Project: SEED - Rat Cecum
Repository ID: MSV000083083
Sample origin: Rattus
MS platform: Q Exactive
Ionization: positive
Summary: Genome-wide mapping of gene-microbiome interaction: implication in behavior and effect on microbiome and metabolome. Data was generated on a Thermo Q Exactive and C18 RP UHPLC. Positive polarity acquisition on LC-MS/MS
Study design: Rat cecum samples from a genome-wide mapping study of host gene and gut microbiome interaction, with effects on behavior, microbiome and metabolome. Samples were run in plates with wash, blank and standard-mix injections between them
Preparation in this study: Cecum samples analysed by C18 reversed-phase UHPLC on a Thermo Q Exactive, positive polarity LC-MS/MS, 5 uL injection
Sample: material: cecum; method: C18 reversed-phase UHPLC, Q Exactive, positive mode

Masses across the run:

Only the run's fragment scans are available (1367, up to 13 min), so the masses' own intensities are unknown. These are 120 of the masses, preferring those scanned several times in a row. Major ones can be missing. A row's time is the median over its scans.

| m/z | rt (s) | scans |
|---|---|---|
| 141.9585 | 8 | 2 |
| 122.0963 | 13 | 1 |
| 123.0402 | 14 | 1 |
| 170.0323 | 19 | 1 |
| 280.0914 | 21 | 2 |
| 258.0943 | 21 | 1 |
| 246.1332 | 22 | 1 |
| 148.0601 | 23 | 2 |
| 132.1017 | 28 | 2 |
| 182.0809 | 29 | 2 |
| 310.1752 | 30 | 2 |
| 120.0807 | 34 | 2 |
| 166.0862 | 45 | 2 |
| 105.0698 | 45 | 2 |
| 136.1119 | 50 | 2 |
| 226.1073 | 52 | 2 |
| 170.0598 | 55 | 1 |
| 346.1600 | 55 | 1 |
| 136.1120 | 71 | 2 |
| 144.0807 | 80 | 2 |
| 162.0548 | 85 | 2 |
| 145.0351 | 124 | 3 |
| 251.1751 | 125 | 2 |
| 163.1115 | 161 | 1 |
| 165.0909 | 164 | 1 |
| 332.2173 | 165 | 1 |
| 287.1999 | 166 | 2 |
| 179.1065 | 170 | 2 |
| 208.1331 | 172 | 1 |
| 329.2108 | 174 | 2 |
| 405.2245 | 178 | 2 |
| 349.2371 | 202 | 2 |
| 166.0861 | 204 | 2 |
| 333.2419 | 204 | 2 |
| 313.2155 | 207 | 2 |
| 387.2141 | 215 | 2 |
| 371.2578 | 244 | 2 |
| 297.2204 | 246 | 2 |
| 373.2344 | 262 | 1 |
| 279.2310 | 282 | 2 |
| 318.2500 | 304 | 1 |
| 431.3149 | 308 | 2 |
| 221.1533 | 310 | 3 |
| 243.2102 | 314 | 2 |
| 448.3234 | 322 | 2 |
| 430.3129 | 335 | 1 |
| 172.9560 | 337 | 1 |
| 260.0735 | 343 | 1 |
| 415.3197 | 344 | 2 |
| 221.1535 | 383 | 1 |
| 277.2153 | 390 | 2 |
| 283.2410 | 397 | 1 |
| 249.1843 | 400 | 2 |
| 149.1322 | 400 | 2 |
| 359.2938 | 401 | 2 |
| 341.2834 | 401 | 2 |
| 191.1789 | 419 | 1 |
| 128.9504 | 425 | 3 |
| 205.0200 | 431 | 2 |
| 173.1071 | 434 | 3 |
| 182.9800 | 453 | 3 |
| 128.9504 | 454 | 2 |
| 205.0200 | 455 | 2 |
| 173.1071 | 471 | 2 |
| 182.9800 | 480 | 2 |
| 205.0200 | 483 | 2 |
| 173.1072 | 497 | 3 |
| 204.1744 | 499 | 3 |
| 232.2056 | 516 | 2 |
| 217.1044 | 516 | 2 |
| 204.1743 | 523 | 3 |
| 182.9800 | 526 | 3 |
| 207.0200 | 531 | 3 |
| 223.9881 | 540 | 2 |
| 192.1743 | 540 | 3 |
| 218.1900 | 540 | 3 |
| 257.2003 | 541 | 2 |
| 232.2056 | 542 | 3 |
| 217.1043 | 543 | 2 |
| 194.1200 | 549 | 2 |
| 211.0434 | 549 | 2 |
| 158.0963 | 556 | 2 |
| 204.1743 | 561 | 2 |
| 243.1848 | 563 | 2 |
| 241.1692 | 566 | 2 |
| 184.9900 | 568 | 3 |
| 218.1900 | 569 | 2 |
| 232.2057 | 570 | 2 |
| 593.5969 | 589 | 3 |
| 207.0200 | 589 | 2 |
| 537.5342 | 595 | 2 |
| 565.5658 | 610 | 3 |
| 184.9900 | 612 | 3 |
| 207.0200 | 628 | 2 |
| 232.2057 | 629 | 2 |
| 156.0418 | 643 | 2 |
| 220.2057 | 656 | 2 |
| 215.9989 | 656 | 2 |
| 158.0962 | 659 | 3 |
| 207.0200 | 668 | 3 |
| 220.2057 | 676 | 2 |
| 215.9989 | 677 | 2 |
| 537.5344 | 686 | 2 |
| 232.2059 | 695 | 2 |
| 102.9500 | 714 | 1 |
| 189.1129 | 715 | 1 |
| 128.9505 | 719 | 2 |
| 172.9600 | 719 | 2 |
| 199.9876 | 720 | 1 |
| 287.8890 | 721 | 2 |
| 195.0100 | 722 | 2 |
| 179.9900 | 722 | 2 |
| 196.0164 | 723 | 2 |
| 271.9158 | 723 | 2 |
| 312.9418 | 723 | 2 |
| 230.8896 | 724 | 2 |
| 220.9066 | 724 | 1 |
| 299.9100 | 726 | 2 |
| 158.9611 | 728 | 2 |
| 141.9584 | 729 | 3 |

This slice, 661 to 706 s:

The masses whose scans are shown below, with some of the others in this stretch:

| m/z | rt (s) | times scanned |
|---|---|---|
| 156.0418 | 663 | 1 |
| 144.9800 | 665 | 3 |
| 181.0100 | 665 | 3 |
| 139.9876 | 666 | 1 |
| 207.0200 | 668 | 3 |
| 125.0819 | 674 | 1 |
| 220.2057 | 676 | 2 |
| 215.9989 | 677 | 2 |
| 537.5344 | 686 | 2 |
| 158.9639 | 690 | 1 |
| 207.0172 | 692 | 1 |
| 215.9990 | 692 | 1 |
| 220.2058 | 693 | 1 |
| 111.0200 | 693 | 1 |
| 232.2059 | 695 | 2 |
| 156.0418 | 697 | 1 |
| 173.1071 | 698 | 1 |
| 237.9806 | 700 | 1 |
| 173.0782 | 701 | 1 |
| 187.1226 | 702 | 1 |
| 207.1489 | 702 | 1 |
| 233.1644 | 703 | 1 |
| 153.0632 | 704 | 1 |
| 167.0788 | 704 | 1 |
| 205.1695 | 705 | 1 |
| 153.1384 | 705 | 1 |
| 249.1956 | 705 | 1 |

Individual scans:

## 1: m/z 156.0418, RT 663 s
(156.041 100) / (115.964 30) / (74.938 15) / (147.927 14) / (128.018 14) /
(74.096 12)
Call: Likely inorganic or metal-containing ion. This scan alone may not settle the call. Estimated probability 0.78.

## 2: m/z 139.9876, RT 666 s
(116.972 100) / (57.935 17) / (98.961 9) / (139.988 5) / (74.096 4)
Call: Likely inorganic or metal-containing ion. Estimated probability 0.80.

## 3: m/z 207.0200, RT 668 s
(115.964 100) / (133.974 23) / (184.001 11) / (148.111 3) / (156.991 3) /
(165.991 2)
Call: Likely inorganic or metal-containing ion. This scan alone may not settle the call. Estimated probability 0.78.

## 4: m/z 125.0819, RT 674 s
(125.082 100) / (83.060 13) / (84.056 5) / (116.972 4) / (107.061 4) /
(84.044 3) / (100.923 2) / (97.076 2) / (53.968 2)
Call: Tentative composition C5H9N4+.

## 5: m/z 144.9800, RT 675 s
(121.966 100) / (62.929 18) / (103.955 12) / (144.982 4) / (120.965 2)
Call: Likely inorganic or metal-containing ion. This scan alone may not settle the call. Estimated probability 0.78.

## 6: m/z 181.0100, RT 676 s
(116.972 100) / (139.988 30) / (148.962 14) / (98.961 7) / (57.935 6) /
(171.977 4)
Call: Likely inorganic or metal-containing ion. Estimated probability 0.80.

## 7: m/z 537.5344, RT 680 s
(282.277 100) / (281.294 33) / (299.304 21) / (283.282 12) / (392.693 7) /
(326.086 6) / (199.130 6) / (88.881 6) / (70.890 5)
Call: Composition C34H69N2O2+; not identified further.

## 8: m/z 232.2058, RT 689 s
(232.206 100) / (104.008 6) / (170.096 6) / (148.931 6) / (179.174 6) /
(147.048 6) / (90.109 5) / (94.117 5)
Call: Composition C16H26N+; not identified further. This scan alone may not settle the call.

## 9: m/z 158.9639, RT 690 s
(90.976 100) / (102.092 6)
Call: Likely salt cluster ion. Estimated probability 0.97.

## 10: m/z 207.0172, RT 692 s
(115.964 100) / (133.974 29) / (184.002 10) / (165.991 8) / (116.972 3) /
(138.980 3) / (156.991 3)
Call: Likely inorganic or metal-containing ion. Estimated probability 0.80.

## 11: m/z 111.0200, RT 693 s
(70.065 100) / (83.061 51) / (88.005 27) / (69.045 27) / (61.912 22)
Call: No confident match or formula.

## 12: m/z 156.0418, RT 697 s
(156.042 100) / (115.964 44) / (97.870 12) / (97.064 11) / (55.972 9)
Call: Likely inorganic or metal-containing ion. This scan alone may not settle the call. Estimated probability 0.78.

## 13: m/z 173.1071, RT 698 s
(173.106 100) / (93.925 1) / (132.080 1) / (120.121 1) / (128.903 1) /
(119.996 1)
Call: Composition C11H13N2+; not identified further. This scan alone may not settle the call.

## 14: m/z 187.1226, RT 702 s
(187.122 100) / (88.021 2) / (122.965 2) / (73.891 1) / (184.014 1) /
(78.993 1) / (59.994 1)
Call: Tentative composition C12H15N2+. This ion alone may not settle the call.

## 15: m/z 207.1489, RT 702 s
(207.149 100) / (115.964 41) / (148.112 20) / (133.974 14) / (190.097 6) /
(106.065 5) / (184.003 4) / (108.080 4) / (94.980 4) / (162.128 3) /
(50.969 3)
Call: Tentative composition C12H19N2O+.

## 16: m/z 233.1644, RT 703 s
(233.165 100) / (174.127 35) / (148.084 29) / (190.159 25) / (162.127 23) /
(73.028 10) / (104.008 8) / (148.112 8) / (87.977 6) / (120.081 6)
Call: C14H21N2O+; most likely C14H20N2O as [M+H]+. No structure assigned. Estimated probability 0.71.
Fragment ions: 120.081: C8H10N+; 148.112: C10H14N+ (loss of C4H7NO); 162.127: C11H16N+ (loss of C3H5NO); 174.127: C12H16N+ (loss of C2H5NO); 190.159: C13H20N+ (loss of HNCO); 233.165: C14H21N2O+ precursor

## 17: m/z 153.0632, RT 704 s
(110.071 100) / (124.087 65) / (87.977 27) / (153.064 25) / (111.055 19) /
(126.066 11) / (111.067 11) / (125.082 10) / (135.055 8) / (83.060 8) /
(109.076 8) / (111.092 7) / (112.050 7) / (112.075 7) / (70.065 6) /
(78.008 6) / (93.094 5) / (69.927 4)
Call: By mass alone: 112.050 C4H6N3O+, 111.067 C4H7N4+, 111.055 C5H7N2O+, 83.060 C4H7N2+, 70.065 C4H8N+.

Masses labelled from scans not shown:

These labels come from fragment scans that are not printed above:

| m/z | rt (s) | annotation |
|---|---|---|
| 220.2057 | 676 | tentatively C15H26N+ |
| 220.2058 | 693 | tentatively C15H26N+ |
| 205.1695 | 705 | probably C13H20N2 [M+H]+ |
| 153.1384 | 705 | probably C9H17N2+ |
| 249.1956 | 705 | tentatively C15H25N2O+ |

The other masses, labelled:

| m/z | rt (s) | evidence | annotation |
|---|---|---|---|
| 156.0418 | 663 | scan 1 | probably an inorganic or metal-containing ion |
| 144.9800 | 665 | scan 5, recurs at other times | probably an inorganic or metal-containing ion (perhaps background, or a peak's tail) |
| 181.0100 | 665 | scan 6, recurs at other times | probably an inorganic or metal-containing ion (perhaps background, or a peak's tail) |
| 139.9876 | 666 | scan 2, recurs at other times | probably an inorganic or metal-containing ion (perhaps background, or a peak's tail) |
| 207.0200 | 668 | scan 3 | probably an inorganic or metal-containing ion |
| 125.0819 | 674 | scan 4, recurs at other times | tentatively C5H9N4+ (perhaps background, or a peak's tail) |
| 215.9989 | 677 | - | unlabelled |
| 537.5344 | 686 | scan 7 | probably C34H69N2O2+ |
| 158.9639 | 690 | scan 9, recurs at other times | probably a salt cluster ion (perhaps background, or a peak's tail) |
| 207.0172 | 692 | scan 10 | probably an inorganic or metal-containing ion |
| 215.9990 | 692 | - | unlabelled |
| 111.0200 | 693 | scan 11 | unlabelled |
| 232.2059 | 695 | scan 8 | probably C16H26N+ |
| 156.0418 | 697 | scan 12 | probably an inorganic or metal-containing ion |
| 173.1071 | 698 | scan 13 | probably C11H13N2+ |
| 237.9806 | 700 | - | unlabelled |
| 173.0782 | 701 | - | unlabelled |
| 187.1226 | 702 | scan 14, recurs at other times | tentatively C12H15N2+ (perhaps background, or a peak's tail) |
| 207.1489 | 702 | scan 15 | tentatively C12H19N2O+ |
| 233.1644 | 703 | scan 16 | probably C14H20N2O [M+H]+ |
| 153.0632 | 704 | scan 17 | unlabelled |
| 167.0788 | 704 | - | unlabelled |